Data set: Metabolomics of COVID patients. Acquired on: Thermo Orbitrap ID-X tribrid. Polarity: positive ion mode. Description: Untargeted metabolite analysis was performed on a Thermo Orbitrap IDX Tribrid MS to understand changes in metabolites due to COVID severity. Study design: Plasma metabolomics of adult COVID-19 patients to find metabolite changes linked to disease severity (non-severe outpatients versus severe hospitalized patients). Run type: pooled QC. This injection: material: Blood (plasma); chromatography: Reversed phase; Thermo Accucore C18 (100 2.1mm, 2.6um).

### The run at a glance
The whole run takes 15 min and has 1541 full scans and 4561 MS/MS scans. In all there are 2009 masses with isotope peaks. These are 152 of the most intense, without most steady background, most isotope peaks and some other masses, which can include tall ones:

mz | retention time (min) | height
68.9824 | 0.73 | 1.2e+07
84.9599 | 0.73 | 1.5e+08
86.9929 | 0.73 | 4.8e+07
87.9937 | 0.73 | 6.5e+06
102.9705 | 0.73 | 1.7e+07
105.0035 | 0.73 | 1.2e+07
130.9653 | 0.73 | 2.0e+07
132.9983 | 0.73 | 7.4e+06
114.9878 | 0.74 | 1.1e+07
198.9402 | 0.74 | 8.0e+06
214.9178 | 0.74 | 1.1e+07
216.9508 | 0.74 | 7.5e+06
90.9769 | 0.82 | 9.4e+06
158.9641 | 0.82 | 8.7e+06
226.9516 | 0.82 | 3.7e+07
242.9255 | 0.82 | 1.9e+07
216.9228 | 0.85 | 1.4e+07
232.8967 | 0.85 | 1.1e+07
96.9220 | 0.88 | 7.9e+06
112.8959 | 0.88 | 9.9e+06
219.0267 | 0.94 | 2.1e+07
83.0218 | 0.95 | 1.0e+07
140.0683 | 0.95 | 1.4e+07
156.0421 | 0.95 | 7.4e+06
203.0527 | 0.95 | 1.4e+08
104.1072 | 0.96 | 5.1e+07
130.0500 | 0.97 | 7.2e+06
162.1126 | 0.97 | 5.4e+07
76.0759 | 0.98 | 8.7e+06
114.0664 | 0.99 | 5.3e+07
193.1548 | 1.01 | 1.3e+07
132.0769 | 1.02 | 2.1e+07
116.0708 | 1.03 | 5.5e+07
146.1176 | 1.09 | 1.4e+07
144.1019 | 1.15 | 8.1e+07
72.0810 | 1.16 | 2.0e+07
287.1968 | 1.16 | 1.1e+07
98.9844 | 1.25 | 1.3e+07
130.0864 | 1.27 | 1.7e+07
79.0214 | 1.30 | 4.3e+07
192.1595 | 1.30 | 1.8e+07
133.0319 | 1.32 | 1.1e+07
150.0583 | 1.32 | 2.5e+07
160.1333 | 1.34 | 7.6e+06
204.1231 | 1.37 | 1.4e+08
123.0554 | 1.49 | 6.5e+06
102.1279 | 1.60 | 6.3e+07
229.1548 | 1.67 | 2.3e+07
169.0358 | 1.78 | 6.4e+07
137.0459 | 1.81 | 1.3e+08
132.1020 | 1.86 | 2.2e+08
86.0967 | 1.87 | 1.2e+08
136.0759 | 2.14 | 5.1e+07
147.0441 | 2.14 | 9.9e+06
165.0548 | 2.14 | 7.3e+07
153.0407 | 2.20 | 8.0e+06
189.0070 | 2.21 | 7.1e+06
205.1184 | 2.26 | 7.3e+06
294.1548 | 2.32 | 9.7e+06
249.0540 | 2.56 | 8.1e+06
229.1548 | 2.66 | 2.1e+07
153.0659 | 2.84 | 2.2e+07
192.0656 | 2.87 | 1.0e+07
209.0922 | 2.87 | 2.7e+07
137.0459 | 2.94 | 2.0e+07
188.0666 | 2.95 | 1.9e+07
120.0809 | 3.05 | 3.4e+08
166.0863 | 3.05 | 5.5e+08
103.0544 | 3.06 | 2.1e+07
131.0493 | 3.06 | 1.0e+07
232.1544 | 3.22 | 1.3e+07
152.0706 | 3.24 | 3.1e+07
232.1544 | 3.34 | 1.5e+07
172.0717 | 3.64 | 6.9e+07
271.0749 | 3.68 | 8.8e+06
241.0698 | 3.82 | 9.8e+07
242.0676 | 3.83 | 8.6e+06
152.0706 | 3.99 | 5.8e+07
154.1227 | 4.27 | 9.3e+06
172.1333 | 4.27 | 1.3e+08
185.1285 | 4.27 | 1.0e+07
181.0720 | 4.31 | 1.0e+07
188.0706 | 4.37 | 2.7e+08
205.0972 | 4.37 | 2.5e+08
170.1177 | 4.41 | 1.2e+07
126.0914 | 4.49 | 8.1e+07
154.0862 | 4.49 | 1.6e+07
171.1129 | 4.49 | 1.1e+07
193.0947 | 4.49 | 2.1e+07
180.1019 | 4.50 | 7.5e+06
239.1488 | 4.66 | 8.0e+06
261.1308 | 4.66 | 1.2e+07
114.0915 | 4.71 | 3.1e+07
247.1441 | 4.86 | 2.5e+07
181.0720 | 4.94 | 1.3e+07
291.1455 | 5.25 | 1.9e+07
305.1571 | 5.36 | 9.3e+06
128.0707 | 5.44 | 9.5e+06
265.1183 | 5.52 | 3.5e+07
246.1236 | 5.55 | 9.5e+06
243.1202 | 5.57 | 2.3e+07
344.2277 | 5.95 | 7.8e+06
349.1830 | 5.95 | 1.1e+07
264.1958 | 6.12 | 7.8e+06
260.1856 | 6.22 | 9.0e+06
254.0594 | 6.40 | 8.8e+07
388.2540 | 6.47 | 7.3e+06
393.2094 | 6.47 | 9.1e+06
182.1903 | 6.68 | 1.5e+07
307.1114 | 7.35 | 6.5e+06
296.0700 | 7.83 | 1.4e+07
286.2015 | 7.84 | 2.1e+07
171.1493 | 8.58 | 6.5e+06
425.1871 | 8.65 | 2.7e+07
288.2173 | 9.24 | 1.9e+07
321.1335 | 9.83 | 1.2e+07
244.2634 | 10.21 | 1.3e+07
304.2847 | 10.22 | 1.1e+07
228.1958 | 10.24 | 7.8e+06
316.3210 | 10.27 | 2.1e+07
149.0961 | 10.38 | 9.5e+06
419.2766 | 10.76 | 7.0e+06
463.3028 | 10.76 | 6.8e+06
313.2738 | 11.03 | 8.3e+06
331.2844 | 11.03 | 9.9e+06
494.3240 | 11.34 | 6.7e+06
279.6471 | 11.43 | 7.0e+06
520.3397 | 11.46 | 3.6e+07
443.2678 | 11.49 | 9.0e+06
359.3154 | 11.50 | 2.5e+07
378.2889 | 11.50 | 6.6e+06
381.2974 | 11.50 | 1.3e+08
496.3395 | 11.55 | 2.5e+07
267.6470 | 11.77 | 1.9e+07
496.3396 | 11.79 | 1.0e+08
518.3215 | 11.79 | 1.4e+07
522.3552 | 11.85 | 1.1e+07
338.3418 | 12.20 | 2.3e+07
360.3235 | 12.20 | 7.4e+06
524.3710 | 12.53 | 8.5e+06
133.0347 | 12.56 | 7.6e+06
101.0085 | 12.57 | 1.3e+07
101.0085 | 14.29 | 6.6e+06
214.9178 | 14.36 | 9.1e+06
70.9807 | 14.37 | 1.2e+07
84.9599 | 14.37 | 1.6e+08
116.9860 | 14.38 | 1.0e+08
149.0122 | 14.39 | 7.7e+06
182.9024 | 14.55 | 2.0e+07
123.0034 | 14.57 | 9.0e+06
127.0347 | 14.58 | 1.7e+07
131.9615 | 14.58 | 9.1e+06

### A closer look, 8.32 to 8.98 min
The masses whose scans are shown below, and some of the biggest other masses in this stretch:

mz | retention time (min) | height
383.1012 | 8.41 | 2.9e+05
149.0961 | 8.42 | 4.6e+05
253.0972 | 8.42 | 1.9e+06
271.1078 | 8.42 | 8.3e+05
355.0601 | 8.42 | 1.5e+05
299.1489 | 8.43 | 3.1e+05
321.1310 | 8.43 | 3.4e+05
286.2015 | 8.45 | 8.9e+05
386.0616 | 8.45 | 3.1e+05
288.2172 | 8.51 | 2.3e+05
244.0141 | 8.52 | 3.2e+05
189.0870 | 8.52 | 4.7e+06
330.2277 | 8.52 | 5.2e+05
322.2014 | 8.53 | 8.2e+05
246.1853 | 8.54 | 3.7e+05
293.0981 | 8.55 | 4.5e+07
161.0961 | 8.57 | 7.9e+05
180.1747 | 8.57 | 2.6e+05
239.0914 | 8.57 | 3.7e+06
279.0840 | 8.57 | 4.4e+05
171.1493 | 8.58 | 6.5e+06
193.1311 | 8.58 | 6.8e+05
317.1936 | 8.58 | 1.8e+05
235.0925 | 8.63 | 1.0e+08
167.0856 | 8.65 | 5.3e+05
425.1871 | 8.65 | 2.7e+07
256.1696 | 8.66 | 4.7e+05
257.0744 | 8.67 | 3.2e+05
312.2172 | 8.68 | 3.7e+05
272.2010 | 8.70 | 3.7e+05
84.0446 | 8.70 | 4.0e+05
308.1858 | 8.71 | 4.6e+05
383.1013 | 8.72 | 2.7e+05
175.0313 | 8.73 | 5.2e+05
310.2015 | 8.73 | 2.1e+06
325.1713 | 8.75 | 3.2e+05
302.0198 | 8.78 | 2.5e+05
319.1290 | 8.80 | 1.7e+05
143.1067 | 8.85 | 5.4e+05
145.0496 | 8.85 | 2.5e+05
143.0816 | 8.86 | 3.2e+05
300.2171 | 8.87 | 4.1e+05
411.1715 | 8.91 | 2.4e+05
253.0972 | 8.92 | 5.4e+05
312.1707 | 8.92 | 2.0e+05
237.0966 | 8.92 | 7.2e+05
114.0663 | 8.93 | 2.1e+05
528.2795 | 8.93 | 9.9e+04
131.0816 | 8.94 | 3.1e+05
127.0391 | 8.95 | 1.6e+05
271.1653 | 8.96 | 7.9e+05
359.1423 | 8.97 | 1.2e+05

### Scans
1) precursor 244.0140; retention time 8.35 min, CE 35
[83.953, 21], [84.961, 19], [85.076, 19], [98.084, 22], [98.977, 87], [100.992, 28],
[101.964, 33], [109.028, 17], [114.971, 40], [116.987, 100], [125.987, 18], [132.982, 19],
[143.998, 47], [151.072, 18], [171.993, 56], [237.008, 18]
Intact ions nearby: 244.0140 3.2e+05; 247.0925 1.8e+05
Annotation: Likely iron adduct ion: FeC7H12N2O4+. (p = 0.89)

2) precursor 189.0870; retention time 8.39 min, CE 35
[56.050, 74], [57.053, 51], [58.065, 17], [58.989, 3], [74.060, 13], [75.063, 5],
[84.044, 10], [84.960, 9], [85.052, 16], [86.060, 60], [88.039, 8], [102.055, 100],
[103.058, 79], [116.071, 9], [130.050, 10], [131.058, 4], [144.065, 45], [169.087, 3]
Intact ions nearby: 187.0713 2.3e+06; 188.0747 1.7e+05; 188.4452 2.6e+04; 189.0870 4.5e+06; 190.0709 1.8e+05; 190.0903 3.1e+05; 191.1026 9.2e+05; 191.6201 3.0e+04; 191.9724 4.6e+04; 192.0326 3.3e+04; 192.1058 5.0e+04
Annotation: Composition C7H13N2O4+; not identified further. (p = 0.94).
Assigned peaks: 144.065 C6H10NO3+; 130.050 C5H8NO3+; 116.071 C5H10NO2+; 102.055 C4H8NO2+; 88.039 C3H6NO2+; 86.060 C4H8NO+; 84.044 C4H6NO+; 74.060 C3H8NO+; 58.065 C3H8N+; 56.050 C3H6N+

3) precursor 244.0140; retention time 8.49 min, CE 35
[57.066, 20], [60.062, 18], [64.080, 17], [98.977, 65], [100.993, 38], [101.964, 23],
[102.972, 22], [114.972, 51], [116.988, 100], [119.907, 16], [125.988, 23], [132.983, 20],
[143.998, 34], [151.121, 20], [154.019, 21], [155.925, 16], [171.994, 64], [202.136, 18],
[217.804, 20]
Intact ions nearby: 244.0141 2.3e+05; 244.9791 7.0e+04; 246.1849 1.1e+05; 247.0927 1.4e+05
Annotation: Likely iron adduct ion: FeC7H12N2O4+. (p = 0.89)

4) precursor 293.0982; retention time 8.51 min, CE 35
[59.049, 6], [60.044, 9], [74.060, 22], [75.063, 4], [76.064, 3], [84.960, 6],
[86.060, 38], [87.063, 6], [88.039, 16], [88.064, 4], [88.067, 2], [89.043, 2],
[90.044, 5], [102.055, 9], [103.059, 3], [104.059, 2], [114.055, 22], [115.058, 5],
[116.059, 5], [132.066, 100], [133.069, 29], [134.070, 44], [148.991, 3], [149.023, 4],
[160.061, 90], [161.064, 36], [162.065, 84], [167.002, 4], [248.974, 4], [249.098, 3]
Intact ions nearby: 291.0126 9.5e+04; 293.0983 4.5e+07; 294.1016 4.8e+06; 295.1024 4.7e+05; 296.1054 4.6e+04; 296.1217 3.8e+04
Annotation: [M+H]+ of C10H16N2O8, probably EDTA, O=C(O)CN(CCN(CC(=O)O)CC(=O)O)CC(=O)O. (p = 0.77). Class: Carboxylic acids and derivatives.
Assigned peaks: 160.061 C6H10NO4+ (piece *CCN(CC(=O)O)CC(=O)O); 149.023 C8H5O3+; 132.066 C5H10NO3+; 114.055 C5H8NO2+; 102.055 C4H8NO2+; 88.039 C3H6NO2+; 86.060 C4H8NO+; 74.060 C3H8NO+; 60.044 C2H6NO+; 59.049 C3H7O+
Candidates for C10H16N2O8 [M+H]+, with the chance of each: EDTA, O=C(O)CN(CCN(CC(=O)O)CC(=O)O)CC(=O)O 77%; CC(N(CC(=O)O)CC(=O)O)N(CC(=O)O)CC(=O)O 3%; something else 20%

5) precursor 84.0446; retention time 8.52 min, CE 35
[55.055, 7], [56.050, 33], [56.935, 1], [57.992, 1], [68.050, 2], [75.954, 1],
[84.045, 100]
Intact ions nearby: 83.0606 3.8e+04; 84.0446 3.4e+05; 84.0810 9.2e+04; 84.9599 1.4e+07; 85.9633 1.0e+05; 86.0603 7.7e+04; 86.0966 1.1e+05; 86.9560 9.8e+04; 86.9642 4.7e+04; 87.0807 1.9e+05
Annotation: Likely formula C4H5NO ([M+H]+, ion C4H6NO+). (p = 0.73).
Assigned peaks: 84.045 C4H6NO+ precursor; 56.050 C3H6N+

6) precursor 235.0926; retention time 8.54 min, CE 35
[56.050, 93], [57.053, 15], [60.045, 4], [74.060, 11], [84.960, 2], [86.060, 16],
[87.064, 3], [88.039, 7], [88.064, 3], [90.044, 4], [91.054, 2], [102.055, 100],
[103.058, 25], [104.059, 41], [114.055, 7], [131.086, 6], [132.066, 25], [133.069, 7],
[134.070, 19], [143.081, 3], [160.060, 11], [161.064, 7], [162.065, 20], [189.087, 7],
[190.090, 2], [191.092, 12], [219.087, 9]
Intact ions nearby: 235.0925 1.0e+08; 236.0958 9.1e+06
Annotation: Tentatively Ethylenediaminetriacetic acid, O=C(O)CNCCN(CC(=O)O)CC(=O)O (C8H14N2O6, [M+H]+). (p = 0.61).
Assigned peaks: 189.087 C7H13N2O4+; 160.060 C6H10NO4+; 132.066 C5H10NO3+; 114.055 C5H8NO2+; 102.055 C4H8NO2+; 88.039 C3H6NO2+; 86.060 C4H8NO+; 74.060 C3H8NO+; 56.050 C3H6N+
Candidates for C8H14N2O6 [M+H]+, with the chance of each: Ethylenediaminetriacetic acid, O=C(O)CNCCN(CC(=O)O)CC(=O)O 61%; something else 39%

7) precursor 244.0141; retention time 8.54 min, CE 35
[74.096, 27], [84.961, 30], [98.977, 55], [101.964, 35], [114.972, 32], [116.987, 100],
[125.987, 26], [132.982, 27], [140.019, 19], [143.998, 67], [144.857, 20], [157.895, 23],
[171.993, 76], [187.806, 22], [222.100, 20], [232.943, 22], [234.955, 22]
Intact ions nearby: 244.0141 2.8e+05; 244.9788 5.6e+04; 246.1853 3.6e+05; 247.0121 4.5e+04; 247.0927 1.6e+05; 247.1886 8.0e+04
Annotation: Likely iron adduct ion: FeC7H12N2O4+. (p = 0.89)

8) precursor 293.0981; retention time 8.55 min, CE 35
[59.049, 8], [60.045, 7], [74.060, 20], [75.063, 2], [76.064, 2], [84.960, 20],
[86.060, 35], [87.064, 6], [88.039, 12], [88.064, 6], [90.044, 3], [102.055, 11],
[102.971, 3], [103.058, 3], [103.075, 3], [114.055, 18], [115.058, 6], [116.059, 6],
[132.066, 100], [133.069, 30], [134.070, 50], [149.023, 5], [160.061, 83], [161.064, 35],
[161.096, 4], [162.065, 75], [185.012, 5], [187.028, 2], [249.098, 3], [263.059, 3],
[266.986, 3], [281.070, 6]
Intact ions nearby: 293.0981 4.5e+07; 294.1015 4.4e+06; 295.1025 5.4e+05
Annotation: [M+H]+ of C10H16N2O8, probably EDTA, O=C(O)CN(CCN(CC(=O)O)CC(=O)O)CC(=O)O. (p = 0.77). Class: Carboxylic acids and derivatives.
Assigned peaks: 160.061 C6H10NO4+ (piece *CCN(CC(=O)O)CC(=O)O); 149.023 C8H5O3+; 132.066 C5H10NO3+; 114.055 C5H8NO2+; 102.055 C4H8NO2+; 88.039 C3H6NO2+; 86.060 C4H8NO+; 74.060 C3H8NO+; 60.045 C2H6NO+; 59.049 C3H7O+
Candidates for C10H16N2O8 [M+H]+, with the chance of each: EDTA, O=C(O)CN(CCN(CC(=O)O)CC(=O)O)CC(=O)O 77%; CC(N(CC(=O)O)CC(=O)O)N(CC(=O)O)CC(=O)O 3%; something else 20%

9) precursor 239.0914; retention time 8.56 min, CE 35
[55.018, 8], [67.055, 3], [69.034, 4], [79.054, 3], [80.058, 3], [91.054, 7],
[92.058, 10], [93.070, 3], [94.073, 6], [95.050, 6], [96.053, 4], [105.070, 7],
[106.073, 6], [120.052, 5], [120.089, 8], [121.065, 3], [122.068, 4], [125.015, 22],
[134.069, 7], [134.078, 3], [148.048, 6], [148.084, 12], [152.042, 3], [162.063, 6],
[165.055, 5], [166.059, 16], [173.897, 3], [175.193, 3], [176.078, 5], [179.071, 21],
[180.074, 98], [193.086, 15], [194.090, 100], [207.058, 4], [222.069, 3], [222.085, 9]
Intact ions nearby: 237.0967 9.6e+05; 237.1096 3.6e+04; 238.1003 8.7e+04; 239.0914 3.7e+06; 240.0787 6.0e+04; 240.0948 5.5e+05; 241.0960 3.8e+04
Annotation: Composition C12H15O5+; not identified further. A better scan would help confirm this. Much of the strong signal is not assigned to this ion.

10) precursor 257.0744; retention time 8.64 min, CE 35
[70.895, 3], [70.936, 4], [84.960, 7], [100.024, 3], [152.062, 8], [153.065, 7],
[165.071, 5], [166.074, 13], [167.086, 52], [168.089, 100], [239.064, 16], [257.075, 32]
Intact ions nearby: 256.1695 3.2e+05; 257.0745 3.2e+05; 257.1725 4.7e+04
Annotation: Tentatively Ethylenediaminetriacetic acid, O=C(O)CNCCN(CC(=O)O)CC(=O)O (C8H14N2O6, [M+Na]+). (p = 0.56). Class: Carboxylic acids and derivatives. This ion alone may not settle the call.
Assigned peaks: 257.075 C8H14N2NaO6+ precursor; 239.064 C8H12N2NaO5+; 166.074 C8H10N2O2+•; 153.065 C7H9N2O2+

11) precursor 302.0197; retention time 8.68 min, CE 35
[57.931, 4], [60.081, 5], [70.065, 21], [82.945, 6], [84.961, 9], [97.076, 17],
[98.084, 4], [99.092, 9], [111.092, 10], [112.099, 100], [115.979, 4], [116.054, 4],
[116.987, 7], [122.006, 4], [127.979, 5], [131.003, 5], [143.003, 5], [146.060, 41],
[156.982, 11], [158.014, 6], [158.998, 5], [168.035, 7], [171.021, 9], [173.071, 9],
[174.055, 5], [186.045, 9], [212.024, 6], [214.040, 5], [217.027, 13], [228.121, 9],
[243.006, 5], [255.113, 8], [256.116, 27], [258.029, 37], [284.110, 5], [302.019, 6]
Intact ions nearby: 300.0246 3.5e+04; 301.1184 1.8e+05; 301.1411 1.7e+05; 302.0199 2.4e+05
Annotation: Likely iron adduct ion: FeC9H14N2O6+. (p = 0.69)

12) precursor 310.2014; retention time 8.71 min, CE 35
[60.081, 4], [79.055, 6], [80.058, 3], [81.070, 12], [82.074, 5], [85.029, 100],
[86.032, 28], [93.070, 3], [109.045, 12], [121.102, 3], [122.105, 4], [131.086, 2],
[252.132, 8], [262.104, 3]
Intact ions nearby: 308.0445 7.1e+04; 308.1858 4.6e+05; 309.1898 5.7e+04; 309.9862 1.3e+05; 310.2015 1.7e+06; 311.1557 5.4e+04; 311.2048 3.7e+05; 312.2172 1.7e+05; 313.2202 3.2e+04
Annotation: Composition C17H28NO4+; not identified further. (p = 0.95). Class: Fatty Acyls.
Assigned peaks: 85.029 C4H5O2+; 81.070 C6H9+; 79.055 C6H7+

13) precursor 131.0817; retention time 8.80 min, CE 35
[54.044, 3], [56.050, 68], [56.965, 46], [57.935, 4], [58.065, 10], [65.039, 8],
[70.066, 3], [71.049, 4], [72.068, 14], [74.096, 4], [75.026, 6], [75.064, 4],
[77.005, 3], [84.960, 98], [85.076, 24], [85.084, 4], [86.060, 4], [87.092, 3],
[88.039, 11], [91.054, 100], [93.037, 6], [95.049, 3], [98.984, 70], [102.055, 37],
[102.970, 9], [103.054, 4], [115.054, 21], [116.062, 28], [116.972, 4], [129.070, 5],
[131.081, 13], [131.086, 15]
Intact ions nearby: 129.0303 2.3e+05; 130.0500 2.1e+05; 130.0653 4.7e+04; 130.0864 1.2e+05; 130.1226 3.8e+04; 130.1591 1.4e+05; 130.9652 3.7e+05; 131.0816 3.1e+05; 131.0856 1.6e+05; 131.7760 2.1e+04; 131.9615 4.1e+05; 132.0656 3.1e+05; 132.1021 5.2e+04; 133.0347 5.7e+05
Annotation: Likely formula C5H10N2O2 ([M+H]+, ion C5H11N2O2+). Much of the strong signal is not assigned to this ion. The spectrum may be mixed.

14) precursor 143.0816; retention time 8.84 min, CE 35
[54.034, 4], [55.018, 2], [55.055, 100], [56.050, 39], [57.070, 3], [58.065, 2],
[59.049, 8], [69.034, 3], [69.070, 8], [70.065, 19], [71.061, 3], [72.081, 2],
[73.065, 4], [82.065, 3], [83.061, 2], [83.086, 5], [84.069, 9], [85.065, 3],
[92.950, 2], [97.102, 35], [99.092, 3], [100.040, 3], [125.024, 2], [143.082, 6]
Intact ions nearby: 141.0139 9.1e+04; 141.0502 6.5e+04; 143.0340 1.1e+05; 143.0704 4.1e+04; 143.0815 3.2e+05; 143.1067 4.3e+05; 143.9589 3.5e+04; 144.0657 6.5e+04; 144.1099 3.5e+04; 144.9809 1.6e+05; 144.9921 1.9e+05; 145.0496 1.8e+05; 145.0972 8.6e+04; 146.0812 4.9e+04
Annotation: Likely formula C6H10N2O2 ([M+H]+, ion C6H11N2O2+). (p = 0.78) The spectrum may be mixed.
Assigned peaks: 143.082 C6H11N2O2+ precursor; 70.065 C4H8N+; 69.070 C5H9+; 59.049 C3H7O+; 56.050 C3H6N+; 55.055 C4H7+
Candidates for C6H10N2O2 [M+H]+, with the chance of each: 1,5,6,7,8,8a-hexahydro-[1,3]oxazolo[3,4-a]pyrazin-3-one, O=C1OCC2CNCCN12 15%; something else 85%

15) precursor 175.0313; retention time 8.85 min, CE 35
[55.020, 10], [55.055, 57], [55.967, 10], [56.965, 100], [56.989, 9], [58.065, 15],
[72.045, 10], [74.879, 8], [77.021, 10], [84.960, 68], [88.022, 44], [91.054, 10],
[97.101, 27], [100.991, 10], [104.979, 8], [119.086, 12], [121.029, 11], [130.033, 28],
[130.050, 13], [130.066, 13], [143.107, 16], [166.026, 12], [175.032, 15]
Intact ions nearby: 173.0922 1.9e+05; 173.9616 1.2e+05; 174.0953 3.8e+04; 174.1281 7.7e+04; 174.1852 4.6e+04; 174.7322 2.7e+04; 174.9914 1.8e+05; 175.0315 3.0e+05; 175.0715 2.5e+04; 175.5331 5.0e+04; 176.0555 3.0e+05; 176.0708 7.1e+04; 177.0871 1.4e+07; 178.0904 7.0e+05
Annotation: No annotation.

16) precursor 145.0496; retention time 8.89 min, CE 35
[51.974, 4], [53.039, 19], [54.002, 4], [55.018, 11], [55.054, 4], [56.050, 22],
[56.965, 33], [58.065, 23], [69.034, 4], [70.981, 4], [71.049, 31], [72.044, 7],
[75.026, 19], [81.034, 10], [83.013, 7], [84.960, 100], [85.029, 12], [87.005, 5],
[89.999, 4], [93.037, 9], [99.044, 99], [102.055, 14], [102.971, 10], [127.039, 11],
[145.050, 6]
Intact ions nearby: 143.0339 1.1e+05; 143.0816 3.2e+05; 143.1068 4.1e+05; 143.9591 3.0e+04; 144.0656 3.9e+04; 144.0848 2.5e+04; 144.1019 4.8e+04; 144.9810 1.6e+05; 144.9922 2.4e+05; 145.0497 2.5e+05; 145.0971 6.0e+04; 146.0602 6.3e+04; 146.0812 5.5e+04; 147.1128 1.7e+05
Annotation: Composition C6H9O4+; not identified further. Much of the strong signal is not assigned to this ion. The spectrum may be mixed.

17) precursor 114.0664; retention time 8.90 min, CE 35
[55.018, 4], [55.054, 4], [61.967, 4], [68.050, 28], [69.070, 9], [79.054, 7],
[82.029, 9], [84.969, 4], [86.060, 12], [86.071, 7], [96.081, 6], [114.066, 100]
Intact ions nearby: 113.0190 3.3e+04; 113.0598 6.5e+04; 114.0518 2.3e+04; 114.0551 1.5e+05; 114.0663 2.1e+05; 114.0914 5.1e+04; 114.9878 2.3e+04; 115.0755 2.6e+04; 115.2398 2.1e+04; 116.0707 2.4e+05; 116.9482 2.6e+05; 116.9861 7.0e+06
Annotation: Likely formula C4H7N3O ([M+H]+, ion C4H8N3O+). The spectrum may be mixed.

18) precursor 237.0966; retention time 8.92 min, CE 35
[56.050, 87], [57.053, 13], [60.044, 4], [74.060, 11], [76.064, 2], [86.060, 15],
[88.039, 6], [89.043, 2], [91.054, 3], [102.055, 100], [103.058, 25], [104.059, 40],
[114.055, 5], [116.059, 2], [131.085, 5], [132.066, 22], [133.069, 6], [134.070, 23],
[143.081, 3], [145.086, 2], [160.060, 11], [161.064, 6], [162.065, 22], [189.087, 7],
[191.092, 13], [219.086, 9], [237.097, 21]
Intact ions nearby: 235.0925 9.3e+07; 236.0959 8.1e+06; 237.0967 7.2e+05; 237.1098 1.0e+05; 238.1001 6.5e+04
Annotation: Precursor loses CH2O2 to 191.092, C2H5NO2 to 162.065. By mass alone: 160.060 C6H10NO4+, 132.066 C5H10NO3+, 114.055 C5H8NO2+, 102.055 C4H8NO2+, 88.039 C3H6NO2+, 86.060 C4H8NO+, 74.060 C3H8NO+, 56.050 C3H6N+.

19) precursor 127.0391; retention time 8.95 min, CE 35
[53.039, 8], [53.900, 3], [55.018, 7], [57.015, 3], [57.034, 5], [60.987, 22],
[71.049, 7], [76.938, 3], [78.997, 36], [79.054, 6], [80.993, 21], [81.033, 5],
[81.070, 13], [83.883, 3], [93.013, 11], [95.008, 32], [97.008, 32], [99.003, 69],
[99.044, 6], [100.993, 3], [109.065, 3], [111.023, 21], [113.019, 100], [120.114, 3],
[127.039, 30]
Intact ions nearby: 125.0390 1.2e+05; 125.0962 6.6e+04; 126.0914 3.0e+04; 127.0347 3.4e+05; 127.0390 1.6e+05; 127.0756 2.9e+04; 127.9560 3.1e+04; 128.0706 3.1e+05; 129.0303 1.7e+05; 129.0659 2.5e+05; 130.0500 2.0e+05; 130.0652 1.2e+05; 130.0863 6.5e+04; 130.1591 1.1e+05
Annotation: Tentative composition C6H7O3+. Much of the strong signal is not assigned to this ion. The spectrum may be mixed.

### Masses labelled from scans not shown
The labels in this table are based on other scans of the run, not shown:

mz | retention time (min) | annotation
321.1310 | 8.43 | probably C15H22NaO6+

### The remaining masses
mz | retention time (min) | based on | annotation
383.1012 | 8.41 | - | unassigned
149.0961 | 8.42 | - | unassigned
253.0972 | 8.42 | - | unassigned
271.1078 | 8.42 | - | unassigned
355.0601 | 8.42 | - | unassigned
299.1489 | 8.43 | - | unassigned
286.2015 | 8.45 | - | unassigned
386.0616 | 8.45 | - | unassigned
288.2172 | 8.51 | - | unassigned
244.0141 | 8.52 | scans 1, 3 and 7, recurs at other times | probably an iron adduct ion (perhaps background, or a peak's tail)
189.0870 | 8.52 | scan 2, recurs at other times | C7H13N2O4+ (perhaps background, or a peak's tail)
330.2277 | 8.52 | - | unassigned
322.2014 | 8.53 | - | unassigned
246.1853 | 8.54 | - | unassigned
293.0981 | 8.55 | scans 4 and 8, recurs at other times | likely EDTA, C10H16N2O8 [M+H]+, usually a lab contaminant (perhaps background, or a peak's tail)
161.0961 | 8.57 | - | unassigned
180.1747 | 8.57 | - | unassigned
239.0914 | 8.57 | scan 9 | probably C12H15O5+ (the spectrum may be mixed)
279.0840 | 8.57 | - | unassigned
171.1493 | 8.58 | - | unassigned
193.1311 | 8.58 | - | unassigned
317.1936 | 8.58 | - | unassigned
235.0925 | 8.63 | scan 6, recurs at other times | tentatively Ethylenediaminetriacetic acid, C8H14N2O6 [M+H]+ (perhaps background, or a peak's tail)
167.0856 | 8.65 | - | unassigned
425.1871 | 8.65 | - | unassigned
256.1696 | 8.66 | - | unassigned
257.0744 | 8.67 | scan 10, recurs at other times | tentatively Ethylenediaminetriacetic acid, C8H14N2O6 [M+Na]+ (perhaps background, or a peak's tail)
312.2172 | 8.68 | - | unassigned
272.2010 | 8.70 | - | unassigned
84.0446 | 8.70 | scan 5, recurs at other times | probably C4H5NO [M+H]+ (perhaps background, or a peak's tail)
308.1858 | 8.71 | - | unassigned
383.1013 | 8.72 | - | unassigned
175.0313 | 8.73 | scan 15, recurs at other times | unassigned (perhaps background, or a peak's tail)
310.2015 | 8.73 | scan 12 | C17H28NO4+
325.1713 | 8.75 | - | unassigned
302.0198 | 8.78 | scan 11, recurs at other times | probably an iron adduct ion (perhaps background, or a peak's tail)
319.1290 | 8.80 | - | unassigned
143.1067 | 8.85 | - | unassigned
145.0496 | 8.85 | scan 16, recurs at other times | probably C6H9O4+ (the spectrum may be mixed) (perhaps background, or a peak's tail)
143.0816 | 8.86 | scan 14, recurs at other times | probably C6H10N2O2 [M+H]+ (the spectrum may be mixed) (perhaps background, or a peak's tail)
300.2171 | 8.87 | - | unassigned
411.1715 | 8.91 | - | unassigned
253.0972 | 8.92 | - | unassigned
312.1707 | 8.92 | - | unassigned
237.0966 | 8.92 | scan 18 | unassigned
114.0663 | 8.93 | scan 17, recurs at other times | probably C4H7N3O [M+H]+ (the spectrum may be mixed) (perhaps background, or a peak's tail)
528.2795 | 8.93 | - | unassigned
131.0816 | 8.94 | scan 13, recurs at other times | probably C5H10N2O2 [M+H]+ (the spectrum may be mixed) (perhaps background, or a peak's tail)
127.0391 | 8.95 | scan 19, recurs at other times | tentatively C6H7O3+ (the spectrum may be mixed) (perhaps background, or a peak's tail)
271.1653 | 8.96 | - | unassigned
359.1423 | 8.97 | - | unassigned